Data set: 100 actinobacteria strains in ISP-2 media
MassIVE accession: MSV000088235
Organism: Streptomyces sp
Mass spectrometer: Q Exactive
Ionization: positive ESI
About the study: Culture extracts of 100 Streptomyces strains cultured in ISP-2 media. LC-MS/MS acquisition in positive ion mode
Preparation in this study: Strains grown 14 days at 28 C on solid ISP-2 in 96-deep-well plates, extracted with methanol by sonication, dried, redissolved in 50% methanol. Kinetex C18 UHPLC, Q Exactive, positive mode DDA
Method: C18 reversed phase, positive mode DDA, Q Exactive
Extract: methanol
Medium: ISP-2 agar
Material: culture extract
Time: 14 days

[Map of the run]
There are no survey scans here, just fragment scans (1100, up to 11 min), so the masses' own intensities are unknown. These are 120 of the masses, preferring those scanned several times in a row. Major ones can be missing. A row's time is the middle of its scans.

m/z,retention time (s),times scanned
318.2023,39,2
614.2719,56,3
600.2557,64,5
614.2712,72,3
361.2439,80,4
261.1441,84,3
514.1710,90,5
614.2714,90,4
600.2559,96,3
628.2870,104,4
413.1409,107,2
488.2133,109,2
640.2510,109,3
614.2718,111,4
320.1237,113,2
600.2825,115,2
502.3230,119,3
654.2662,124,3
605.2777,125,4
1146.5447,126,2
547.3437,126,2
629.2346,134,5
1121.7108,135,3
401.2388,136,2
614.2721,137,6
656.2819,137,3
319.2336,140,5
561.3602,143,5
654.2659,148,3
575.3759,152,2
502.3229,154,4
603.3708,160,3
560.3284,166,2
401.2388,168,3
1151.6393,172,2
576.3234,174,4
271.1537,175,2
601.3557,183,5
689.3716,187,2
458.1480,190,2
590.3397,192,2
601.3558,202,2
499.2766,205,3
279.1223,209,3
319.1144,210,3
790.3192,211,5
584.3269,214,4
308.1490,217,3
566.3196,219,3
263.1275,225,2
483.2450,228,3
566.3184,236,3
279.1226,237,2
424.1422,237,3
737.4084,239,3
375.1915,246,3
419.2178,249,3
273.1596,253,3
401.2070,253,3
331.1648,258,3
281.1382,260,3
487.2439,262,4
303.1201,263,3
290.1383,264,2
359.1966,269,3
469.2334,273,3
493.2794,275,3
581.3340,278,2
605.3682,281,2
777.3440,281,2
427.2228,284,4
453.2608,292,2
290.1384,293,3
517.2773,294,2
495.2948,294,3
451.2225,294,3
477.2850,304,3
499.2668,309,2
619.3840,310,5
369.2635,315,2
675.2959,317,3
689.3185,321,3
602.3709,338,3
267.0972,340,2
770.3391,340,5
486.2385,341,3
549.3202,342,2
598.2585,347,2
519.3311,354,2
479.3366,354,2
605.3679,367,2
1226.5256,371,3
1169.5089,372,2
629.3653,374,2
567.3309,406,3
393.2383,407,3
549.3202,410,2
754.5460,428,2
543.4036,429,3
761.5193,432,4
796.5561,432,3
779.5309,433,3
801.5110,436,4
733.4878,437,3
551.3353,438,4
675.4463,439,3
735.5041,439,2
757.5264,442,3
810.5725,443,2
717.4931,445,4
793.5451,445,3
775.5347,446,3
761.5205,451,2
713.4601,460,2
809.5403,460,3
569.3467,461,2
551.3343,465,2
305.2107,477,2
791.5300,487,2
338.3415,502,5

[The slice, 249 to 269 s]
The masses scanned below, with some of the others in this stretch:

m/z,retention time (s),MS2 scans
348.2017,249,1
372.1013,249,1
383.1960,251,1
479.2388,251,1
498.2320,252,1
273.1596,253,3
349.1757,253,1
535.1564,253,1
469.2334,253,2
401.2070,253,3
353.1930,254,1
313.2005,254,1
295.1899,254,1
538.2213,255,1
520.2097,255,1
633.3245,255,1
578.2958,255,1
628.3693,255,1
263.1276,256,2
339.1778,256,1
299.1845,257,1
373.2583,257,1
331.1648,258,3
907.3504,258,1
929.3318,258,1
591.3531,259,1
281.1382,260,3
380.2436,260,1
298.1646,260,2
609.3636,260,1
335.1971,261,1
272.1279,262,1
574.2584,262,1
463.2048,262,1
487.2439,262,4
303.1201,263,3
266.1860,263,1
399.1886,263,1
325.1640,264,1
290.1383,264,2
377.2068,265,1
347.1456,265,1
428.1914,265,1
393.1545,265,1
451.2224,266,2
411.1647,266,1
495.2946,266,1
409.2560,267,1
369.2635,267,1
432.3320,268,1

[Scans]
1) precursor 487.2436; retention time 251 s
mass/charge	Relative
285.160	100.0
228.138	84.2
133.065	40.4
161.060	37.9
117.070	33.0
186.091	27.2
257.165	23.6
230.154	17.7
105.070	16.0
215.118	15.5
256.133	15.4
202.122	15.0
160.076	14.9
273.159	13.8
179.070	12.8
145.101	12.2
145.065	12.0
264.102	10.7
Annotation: Tentative composition C26H35N2O7+. This ion alone may not settle the call.
Annotated peaks:
  105.070 C8H9+
  117.070 C9H9+
  133.065 C9H9O+
  145.065 C10H9O+
  145.101 C11H13+
  160.076 C10H10NO+
  161.060 C10H9O2+
  179.070 C10H11O3+
  186.091 C12H12NO+
  202.122 C13H16NO+
  215.118 C13H15N2O+
  228.138 C15H18NO+
  230.154 C15H20NO+
  256.133 C16H18NO2+
  257.165 C16H21N2O+
  264.102 C17H14NO2+
  273.159 C16H21N2O2+
  285.160 C17H21N2O2+

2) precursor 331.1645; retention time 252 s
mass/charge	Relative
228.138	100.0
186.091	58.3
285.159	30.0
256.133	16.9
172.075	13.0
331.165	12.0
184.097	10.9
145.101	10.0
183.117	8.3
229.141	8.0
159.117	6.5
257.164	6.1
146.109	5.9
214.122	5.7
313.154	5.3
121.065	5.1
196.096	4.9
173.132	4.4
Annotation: Composition C18H23N2O4+; not identified further.
Annotated peaks:
  121.065 C8H9O+
  145.101 C11H13+ loss of C7H10N2O4
  159.117 C12H15+ loss of C6H8N2O4
  172.075 C11H10NO+ loss of C7H13NO3
  173.132 C13H17+ loss of C5H6N2O4
  183.117 C14H15+ loss of C4H8N2O4
  184.097 C9H14NO3+ loss of C9H9NO
  186.091 C12H12NO+ loss of C6H11NO3
  196.096 C10H14NO3+ loss of C8H9NO
  214.122 C14H16NO+ loss of C4H7NO3
  228.138 C15H18NO+ loss of C3H5NO3
  256.133 C16H18NO2+ loss of C2H5NO2
  257.164 C16H21N2O+ loss of C2H2O3
  285.159 C17H21N2O2+ loss of CH2O2
  313.154 C18H21N2O3+ loss of H2O
  331.165 C18H23N2O4+ precursor

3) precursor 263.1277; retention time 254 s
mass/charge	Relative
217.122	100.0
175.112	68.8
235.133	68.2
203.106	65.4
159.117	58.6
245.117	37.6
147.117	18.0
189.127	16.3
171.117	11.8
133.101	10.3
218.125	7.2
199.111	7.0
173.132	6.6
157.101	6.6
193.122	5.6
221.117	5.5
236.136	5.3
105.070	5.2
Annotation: Composition C15H19O4+; not identified further.
Annotated peaks:
  105.070 C8H9+ loss of C7H10O4
  133.101 C10H13+ loss of C5H6O4
  147.117 C11H15+ loss of C4H4O4
  157.101 C12H13+ loss of C3H6O4
  159.117 C12H15+ loss of C3H4O4
  171.117 C13H15+ loss of C2H4O4
  173.132 C13H17+ loss of C2H2O4
  175.112 C12H15O+ loss of C3H4O3
  189.127 C13H17O+ loss of C2H2O3
  193.122 C12H17O2+ loss of C3H2O2
  199.111 C14H15O+ loss of CH2O2 + H2O
  203.106 C13H15O2+ loss of C2H4O2
  217.122 C14H17O2+ loss of CH2O2
  221.117 C13H17O3+ loss of C2H2O
  235.133 C14H19O3+ loss of CO
  245.117 C15H17O3+ loss of H2O

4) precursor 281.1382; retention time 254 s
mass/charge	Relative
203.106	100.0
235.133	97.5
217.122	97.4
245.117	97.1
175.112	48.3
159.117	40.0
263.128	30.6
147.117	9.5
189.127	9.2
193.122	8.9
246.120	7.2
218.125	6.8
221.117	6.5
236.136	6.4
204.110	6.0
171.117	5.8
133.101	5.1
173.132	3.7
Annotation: Composition C15H21O5+; not identified further.
Annotated peaks:
  133.101 C10H13+ loss of C5H8O5
  147.117 C11H15+ loss of C4H6O5
  159.117 C12H15+ loss of C3H6O5
  171.117 C13H15+ loss of C2H6O5
  175.112 C12H15O+ loss of C3H6O4
  189.127 C13H17O+ loss of C2H4O4
  193.122 C12H17O2+ loss of C3H4O3
  203.106 C13H15O2+ loss of C2H6O3
  217.122 C14H17O2+ loss of CH2O2 + H2O
  221.117 C13H17O3+ loss of C2H4O2
  235.133 C14H19O3+ loss of CH2O2
  245.117 C15H17O3+ loss of 2 H2O
  263.128 C15H19O4+ loss of H2O

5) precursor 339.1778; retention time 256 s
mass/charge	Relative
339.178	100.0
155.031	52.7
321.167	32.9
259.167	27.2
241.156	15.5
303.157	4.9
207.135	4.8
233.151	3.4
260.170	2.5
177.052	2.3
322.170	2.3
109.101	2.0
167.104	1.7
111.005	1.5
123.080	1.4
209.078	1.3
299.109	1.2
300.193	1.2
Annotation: Likely formula C16H28O6 ([M+Na]+, ion C16H28NaO6+).
Possible structures for C16H28O6 [M+Na]+ (probability):
  CCCC(O)CC1CC(O)C=CC(O)C(O)C(C)(C)C(=O)O1: 23%
  2,3,4,5-tetranor-thromboxane B1, CCCCCC(O)C=CC1OC(O)CC(O)C1CCC(=O)O: 3%
  something else: 74%
Annotated peaks:
  155.031 C5H8NaO4+ loss of C11H20O2
  177.052 C8H10NaO3+ loss of C8H18O3
  207.135 C11H20NaO2+ loss of C5H8O4
  233.151 C13H22NaO2+ loss of C3H6O4
  259.167 C15H24NaO2+ loss of CH4O4
  321.167 C16H26NaO5+ loss of H2O
  339.178 C16H28NaO6+ precursor

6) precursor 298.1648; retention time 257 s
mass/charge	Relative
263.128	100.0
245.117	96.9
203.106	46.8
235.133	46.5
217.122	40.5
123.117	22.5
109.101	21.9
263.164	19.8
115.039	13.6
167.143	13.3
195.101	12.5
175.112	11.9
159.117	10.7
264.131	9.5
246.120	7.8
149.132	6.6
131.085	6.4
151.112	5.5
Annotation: Likely formula C15H20O5 ([M+NH4]+, ion C15H24NO5+).
Annotated peaks:
  109.101 C8H13+ loss of C7H11NO5
  115.039 C5H7O3+ loss of C10H17NO2
  123.117 C9H15+ loss of C6H9NO5
  131.085 C10H11+ loss of C5H13NO5
  149.132 C11H17+ loss of C4H7NO5
  151.112 C10H15O+ loss of C5H9NO4
  159.117 C12H15+ loss of C3H9NO5
  167.143 C11H19O+ loss of C4H5NO4
  175.112 C12H15O+ loss of C3H9NO4
  195.101 C11H15O3+ loss of C4H9NO2
  203.106 C13H15O2+
  217.122 C14H17O2+
  235.133 C14H19O3+ loss of CH5NO2
  245.117 C15H17O3+ loss of 2 H2O + NH3
  263.128 C15H19O4+ loss of H2O + NH3

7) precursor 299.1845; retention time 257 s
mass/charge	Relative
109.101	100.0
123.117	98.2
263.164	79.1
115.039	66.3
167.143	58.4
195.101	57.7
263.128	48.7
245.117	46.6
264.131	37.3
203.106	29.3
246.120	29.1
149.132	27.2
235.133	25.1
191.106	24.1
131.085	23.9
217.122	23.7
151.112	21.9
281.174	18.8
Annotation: Tentative composition C16H27O5+.
Annotated peaks:
  109.101 C8H13+ loss of C8H14O5
  115.039 C5H7O3+ loss of C11H20O2
  123.117 C9H15+ loss of C7H12O5
  131.085 C10H11+
  149.132 C11H17+ loss of C5H10O5
  151.112 C10H15O+ loss of C6H12O4
  167.143 C11H19O+ loss of C5H8O4
  195.101 C11H15O3+ loss of C5H12O2
  203.106 C13H15O2+
  217.122 C14H17O2+
  235.133 C14H19O3+
  263.164 C16H23O3+ loss of 2 H2O
  281.174 C16H25O4+ loss of H2O

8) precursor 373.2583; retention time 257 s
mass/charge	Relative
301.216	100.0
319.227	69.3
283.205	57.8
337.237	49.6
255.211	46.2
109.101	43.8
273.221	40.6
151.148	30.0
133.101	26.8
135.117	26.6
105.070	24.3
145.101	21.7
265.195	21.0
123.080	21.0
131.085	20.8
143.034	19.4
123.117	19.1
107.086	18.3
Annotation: Likely formula C20H36O6 ([M+H]+, ion C20H37O6+).
Annotated peaks:
  105.070 C8H9+
  107.086 C8H11+
  109.101 C8H13+
  123.117 C9H15+
  131.085 C10H11+
  133.101 C10H13+
  135.117 C10H15+
  143.034 C6H7O4+
  145.101 C11H13+
  151.148 C11H19+
  255.211 C19H27+
  273.221 C19H29O+
  283.205 C20H27O+
  301.216 C20H29O2+
  319.227 C20H31O3+ loss of 3 H2O
  337.237 C20H33O4+ loss of 2 H2O

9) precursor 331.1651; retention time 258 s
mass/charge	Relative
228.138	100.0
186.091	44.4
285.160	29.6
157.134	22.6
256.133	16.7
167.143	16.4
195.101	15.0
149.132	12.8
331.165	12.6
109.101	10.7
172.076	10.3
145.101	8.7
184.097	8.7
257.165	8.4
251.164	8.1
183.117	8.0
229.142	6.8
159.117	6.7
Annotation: Likely formula C18H22N2O4 ([M+H]+, ion C18H23N2O4+).
Annotated peaks:
  109.101 C8H13+
  145.101 C11H13+ loss of C7H10N2O4
  149.132 C11H17+ loss of C7H6N2O4
  157.134 C8H17N2O+ loss of C10H6O3
  159.117 C12H15+ loss of C6H8N2O4
  167.143 C11H19O+ loss of C7H4N2O3
  172.076 C11H10NO+ loss of C7H13NO3
  183.117 C14H15+ loss of C4H8N2O4
  184.097 C9H14NO3+ loss of C9H9NO
  186.091 C12H12NO+ loss of C6H11NO3
  195.101 C11H15O3+ loss of C7H8N2O
  228.138 C15H18NO+ loss of C3H5NO3
  256.133 C16H18NO2+ loss of C2H5NO2
  257.165 C16H21N2O+ loss of C2H2O3
  285.160 C17H21N2O2+ loss of CH2O2
  331.165 C18H23N2O4+ precursor

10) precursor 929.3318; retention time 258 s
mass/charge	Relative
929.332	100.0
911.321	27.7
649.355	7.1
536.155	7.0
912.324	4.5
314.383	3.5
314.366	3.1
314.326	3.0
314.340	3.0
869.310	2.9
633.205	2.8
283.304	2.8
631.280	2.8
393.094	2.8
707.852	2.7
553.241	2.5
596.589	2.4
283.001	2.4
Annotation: Mass differences fit H2O to 911.321, C2H4O2 to 869.310.

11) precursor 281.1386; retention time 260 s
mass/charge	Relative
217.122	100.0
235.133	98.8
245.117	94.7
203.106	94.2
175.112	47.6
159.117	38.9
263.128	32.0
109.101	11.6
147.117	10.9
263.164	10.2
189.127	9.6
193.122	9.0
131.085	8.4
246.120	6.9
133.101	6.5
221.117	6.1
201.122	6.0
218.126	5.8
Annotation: Elutes with scan 6, and the two masses fit one molecule, C15H20O5, as [M+NH4]+ there and [M+H]+ here. The ion is then C15H21O5+.
Annotated peaks:
  109.101 C8H13+ loss of C7H8O5
  131.085 C10H11+ loss of C5H10O5
  133.101 C10H13+ loss of C5H8O5
  147.117 C11H15+ loss of C4H6O5
  159.117 C12H15+ loss of C3H6O5
  175.112 C12H15O+ loss of C3H6O4
  189.127 C13H17O+ loss of C2H4O4
  193.122 C12H17O2+ loss of C3H4O3
  203.106 C13H15O2+ loss of C2H6O3
  217.122 C14H17O2+ loss of CH2O2 + H2O
  221.117 C13H17O3+ loss of C2H4O2
  235.133 C14H19O3+ loss of CH2O2
  245.117 C15H17O3+ loss of 2 H2O
  263.128 C15H19O4+ loss of H2O

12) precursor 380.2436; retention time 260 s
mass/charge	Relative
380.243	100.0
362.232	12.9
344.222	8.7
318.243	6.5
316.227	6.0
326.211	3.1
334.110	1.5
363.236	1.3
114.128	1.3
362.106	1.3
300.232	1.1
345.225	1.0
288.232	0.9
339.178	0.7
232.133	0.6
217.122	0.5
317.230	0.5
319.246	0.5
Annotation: Composition C21H34NO5+; not identified further.
Annotated peaks:
  114.128 C7H16N+
  217.122 C14H17O2+ loss of C7H17NO3
  232.133 C14H18NO2+ loss of C7H16O3
  288.232 C19H30NO+ loss of C2H4O4
  300.232 C20H30NO+ loss of CH4O4
  316.227 C20H30NO2+ loss of CH2O2 + H2O
  318.243 C20H32NO2+ loss of CH2O3
  326.211 C21H28NO2+ loss of 3 H2O
  344.222 C21H30NO3+ loss of 2 H2O
  362.232 C21H32NO4+ loss of H2O
  380.243 C21H34NO5+ precursor

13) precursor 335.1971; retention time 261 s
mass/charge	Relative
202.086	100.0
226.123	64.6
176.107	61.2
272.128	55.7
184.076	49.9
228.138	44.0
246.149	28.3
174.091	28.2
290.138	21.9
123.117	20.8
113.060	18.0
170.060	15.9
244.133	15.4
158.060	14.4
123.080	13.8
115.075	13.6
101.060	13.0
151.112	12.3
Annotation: Mass differences fit C2H7N to 290.138, C3H9NO2 to 244.133. Low-mass fragments fit 151.112 C10H15O+, 123.117 C9H15+, 115.075 C6H11O2+, 113.060 C6H9O2+, 101.060 C5H9O2+. Ranked ion formulas (unconfirmed): C18H27N2O4+ 0.12.

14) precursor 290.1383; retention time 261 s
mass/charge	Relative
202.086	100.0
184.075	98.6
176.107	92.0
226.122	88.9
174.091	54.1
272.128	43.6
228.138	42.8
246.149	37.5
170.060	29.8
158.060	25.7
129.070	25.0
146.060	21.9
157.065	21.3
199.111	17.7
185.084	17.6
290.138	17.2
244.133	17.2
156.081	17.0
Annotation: Formula only (level 4): ion C16H20NO4+; adduct uncertain.
Annotated peaks:
  129.070 C10H9+ loss of C6H11NO4
  146.060 C9H8NO+ loss of C7H12O3
  156.081 C11H10N+ loss of C5H10O4
  157.065 C11H9O+ loss of C5H11NO3
  158.060 C10H8NO+ loss of C6H12O3
  170.060 C11H8NO+ loss of C5H12O3
  174.091 C11H12NO+ loss of C5H8O3
  176.107 C11H14NO+ loss of C5H6O3
  184.075 C12H10NO+ loss of C4H10O3
  185.084 C12H11NO+•
  199.111 C14H15O+ loss of C2H5NO3
  202.086 C12H12NO2+ loss of C4H8O2
  226.122 C15H16NO+ loss of CH2O2 + H2O
  228.138 C15H18NO+ loss of CH2O3
  244.133 C15H18NO2+ loss of CH2O2
  246.149 C15H20NO2+ loss of CO2
  272.128 C16H18NO3+ loss of H2O
  290.138 C16H20NO4+ precursor

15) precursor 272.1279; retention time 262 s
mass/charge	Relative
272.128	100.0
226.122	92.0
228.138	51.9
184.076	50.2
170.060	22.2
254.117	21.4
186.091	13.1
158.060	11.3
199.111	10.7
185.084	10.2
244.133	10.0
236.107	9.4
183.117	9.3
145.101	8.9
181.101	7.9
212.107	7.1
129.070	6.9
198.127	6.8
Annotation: The ion is best explained as C16H18NO3+.
Annotated peaks:
  129.070 C10H9+ loss of C6H9NO3
  145.101 C11H13+ loss of C5H5NO3
  158.060 C10H8NO+ loss of C6H10O2
  170.060 C11H8NO+ loss of C5H10O2
  181.101 C14H13+ loss of C2H5NO3
  183.117 C14H15+ loss of C2H3NO3
  184.076 C12H10NO+ loss of C4H8O2
  185.084 C12H11NO+•
  186.091 C12H12NO+ loss of C4H6O2
  198.127 C14H16N+ loss of C2H2O3
  199.111 C14H15O+ loss of C2H3NO2
  212.107 C14H14NO+ loss of C2H4O2
  226.122 C15H16NO+ loss of CH2O2
  228.138 C15H18NO+ loss of CO2
  236.107 C16H14NO+ loss of 2 H2O
  244.133 C15H18NO2+ loss of CO
  254.117 C16H16NO2+ loss of H2O
  272.128 C16H18NO3+ precursor

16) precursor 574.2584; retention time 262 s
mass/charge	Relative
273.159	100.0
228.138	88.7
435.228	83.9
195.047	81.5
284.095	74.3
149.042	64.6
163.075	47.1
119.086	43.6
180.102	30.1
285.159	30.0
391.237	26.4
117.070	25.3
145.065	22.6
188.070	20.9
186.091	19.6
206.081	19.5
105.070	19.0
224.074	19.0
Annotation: Low-mass fragments fit 119.086 C9H11+, 117.070 C9H9+, 105.070 C8H9+.

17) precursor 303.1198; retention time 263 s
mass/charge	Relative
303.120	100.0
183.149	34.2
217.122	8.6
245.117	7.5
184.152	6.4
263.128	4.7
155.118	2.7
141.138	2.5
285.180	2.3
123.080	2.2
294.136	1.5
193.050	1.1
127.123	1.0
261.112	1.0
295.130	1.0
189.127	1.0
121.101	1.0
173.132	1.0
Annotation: Comes out with scan 6, and together they fit one molecule, C15H20O5, as [M+NH4]+ there and [M+Na]+ here. That would make the ion C15H20NaO5+.

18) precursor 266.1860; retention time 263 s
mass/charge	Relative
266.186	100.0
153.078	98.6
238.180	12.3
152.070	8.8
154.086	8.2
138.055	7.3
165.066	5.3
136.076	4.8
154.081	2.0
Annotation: Ranked ion formulas (unconfirmed): C14H24N3O2+ 0.76. The first would be C14H23N3O2 as [M+H]+. Under C14H24N3O2+: assigned ions: 165.066 C8H9N2O2+, 154.086 C8H12NO2+, 152.070 C8H10NO2+, 138.055 C7H8NO2+, 136.076 C8H10NO+.

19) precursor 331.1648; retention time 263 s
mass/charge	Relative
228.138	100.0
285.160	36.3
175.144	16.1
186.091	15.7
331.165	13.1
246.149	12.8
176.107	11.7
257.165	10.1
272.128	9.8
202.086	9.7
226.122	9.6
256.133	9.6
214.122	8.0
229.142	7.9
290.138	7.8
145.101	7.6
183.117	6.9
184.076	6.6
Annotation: Likely formula C18H22N2O4 ([M+H]+, ion C18H23N2O4+).
Annotated peaks:
  145.101 C11H13+ loss of C7H10N2O4
  176.107 C11H14NO+ loss of C7H9NO3
  183.117 C14H15+ loss of C4H8N2O4
  184.076 C12H10NO+ loss of C6H13NO3
  186.091 C12H12NO+ loss of C6H11NO3
  202.086 C12H12NO2+ loss of C6H11NO2
  214.122 C14H16NO+ loss of C4H7NO3
  226.122 C15H16NO+ loss of C3H7NO3
  228.138 C15H18NO+ loss of C3H5NO3
  246.149 C15H20NO2+ loss of C3H3NO2
  256.133 C16H18NO2+ loss of C2H5NO2
  257.165 C16H21N2O+ loss of C2H2O3
  272.128 C16H18NO3+ loss of C2H5NO
  285.160 C17H21N2O2+ loss of CH2O2
  290.138 C16H20NO4+ loss of C2H3N
  331.165 C18H23N2O4+ precursor

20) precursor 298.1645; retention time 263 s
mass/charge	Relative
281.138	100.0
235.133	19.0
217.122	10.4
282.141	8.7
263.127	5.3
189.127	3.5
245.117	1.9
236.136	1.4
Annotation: Likely formula C15H20O5 ([M+NH4]+, ion C15H24NO5+).
Annotated peaks:
  217.122 C14H17O2+
  235.133 C14H19O3+ loss of CH5NO2
  263.127 C15H19O4+ loss of H2O + NH3
  281.138 C15H21O5+ loss of NH3

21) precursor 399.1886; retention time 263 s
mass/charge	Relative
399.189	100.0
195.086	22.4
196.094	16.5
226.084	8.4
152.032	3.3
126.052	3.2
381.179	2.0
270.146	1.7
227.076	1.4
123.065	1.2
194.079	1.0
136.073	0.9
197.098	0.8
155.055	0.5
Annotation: Tentative composition C20H28N2NaO5+.
Annotated peaks:
  126.052 C4H9NNaO2+
  136.073 C6H11NNaO+
  152.032 C5H7NNaO3+
  194.079 C8H13NNaO3+
  196.094 C8H15NNaO3+
  226.084 C12H13NNaO2+ loss of C8H15NO3
  270.146 C15H21NNaO2+ loss of C5H7NO3
  381.179 C20H26N2NaO4+ loss of H2O
  399.189 C20H28N2NaO5+ precursor

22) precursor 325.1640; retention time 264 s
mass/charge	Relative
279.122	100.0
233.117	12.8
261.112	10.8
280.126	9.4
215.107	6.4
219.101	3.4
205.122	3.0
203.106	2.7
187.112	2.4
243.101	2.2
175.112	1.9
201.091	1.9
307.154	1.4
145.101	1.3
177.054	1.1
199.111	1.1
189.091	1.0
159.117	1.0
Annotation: Likely formula C17H24O6 ([M+H]+, ion C17H25O6+).
Annotated peaks:
  215.107 C14H15O2+
  233.117 C14H17O3+ loss of C3H8O3
  261.112 C15H17O4+
  279.122 C15H19O5+ loss of C2H6O

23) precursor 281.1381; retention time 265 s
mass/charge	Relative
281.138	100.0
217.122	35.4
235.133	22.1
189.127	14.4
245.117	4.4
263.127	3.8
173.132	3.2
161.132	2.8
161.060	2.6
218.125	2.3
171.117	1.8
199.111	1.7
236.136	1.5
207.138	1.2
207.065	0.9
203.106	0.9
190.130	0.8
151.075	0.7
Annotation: Appears at about the same time as scan 6, and the two masses fit one molecule, C15H20O5, as [M+NH4]+ there and [M+H]+ here. So this ion is probably C15H21O5+.
Annotated peaks:
  161.060 C10H9O2+ loss of C5H12O3
  161.132 C12H17+ loss of C3H4O5
  171.117 C13H15+ loss of C2H6O5
  173.132 C13H17+ loss of C2H4O5
  189.127 C13H17O+ loss of C2H4O4
  199.111 C14H15O+
  217.122 C14H17O2+ loss of CH2O2 + H2O
  235.133 C14H19O3+ loss of CH2O2
  245.117 C15H17O3+ loss of 2 H2O
  263.127 C15H19O4+ loss of H2O
  281.138 C15H21O5+ precursor

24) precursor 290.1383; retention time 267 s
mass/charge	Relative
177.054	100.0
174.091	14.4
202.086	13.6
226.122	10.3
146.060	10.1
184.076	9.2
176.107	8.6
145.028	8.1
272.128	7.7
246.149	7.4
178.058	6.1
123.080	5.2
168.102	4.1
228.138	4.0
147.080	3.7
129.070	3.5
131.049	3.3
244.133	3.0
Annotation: Likely formula C16H19NO4 ([M+H]+, ion C16H20NO4+).
Possible structures for C16H19NO4 [M+H]+ (probability):
  COc1cc(C=CC(=O)N2CCCCCC2=O)ccc1O (in silico): 5%
  COc1cc(C=CC(=O)O)ccc1OCCC(C)(C)C#N: 5%
  something else: 90%
Annotated peaks:
  145.028 C9H5O2+ loss of C7H15NO2
  146.060 C9H8NO+ loss of C7H12O3
  168.102 C9H14NO2+ loss of C7H6O2
  174.091 C11H12NO+ loss of C5H8O3
  176.107 C11H14NO+ loss of C5H6O3
  177.054 C10H9O3+ loss of C6H11NO
  184.076 C12H10NO+ loss of C4H10O3
  202.086 C12H12NO2+ loss of C4H8O2
  226.122 C15H16NO+ loss of CH2O2 + H2O
  228.138 C15H18NO+ loss of CH2O3
  246.149 C15H20NO2+ loss of CO2
  272.128 C16H18NO3+ loss of H2O

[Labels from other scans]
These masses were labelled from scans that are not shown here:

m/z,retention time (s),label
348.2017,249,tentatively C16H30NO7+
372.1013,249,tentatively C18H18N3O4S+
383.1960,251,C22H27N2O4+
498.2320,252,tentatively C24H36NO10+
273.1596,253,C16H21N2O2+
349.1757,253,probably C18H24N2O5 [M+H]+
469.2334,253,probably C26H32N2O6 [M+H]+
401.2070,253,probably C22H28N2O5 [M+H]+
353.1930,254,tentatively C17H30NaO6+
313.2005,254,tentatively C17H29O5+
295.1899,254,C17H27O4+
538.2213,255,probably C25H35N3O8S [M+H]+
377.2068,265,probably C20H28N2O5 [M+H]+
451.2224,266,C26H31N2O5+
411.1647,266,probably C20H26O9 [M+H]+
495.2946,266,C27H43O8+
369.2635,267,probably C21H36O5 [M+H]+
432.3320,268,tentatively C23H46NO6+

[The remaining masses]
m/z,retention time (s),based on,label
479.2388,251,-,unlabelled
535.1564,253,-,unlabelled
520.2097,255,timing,probably [M+H-H2O]+ of the molecule that gives 538.2213 (C25H35N3O8S)
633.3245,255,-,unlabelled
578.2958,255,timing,probably [2M+NH4]+ of the molecule that gives 298.1646 (C15H20O5)
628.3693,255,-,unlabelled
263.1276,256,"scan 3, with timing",probably [M+H-H2O]+ of the molecule that gives 298.1646 (C15H20O5)
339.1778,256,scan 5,probably C16H28O6 [M+Na]+
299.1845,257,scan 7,tentatively C16H27O5+
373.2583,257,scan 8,probably C20H36O6 [M+H]+
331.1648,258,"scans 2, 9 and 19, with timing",probably [M+H-H2O]+ of the molecule that gives 349.1757 (C18H24N2O5)
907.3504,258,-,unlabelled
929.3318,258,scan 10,unlabelled
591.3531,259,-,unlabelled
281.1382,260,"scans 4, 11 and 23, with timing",probably [M+H]+ of the molecule that gives 298.1646 (C15H20O5)
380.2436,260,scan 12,C21H34NO5+
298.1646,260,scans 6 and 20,probably C15H20O5 [M+NH4]+
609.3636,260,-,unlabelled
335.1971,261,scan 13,unlabelled
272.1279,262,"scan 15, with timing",probably [M+H-H2O]+ of the molecule that gives 290.1383 (C16H19NO4)
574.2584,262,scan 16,unlabelled
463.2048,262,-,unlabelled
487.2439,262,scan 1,tentatively C26H35N2O7+
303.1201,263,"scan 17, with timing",probably [M+Na]+ of the molecule that gives 298.1646 (C15H20O5)
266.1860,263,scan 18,unlabelled
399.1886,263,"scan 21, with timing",probably [M+Na]+ of the molecule that gives 377.2068 (C20H28N2O5)
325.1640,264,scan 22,probably C17H24O6 [M+H]+
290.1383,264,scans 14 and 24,probably C16H19NO4 [M+H]+
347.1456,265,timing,probably [M+Na]+ of the molecule that gives 325.1640 (C17H24O6)
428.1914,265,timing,probably [M+NH4]+ of the molecule that gives 411.1647 (C20H26O9)
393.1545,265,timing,probably [M+H-H2O]+ of the molecule that gives 411.1647 (C20H26O9)
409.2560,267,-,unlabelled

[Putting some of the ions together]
- At 253 s, 2 masses probably come from one molecule, C18H24N2O5: 349.1757 [M+H]+ and 331.1648 [M+H-H2O]+.
- At 255 s, 2 masses probably come from one molecule, C25H35N3O8S: 538.2213 [M+H]+ and 520.2097 [M+H-H2O]+.
- At 260 s, 5 masses probably come from one molecule, C15H20O5: 298.1646 [M+NH4]+, 281.1382 [M+H]+, 303.1201 [M+Na]+, 263.1276 [M+H-H2O]+ and 578.2958 [2M+NH4]+.
- At 264 s, 2 masses probably come from one molecule, C17H24O6: 325.1640 [M+H]+ and 347.1456 [M+Na]+.
- At 264 s, 2 masses probably come from one molecule, C16H19NO4: 290.1383 [M+H]+ and 272.1279 [M+H-H2O]+.
- At 265 s, 2 masses probably come from one molecule, C20H28N2O5: 377.2068 [M+H]+ and 399.1886 [M+Na]+.
- At 266 s, 3 masses probably come from one molecule, C20H26O9: 411.1647 [M+H]+, 428.1914 [M+NH4]+ and 393.1545 [M+H-H2O]+.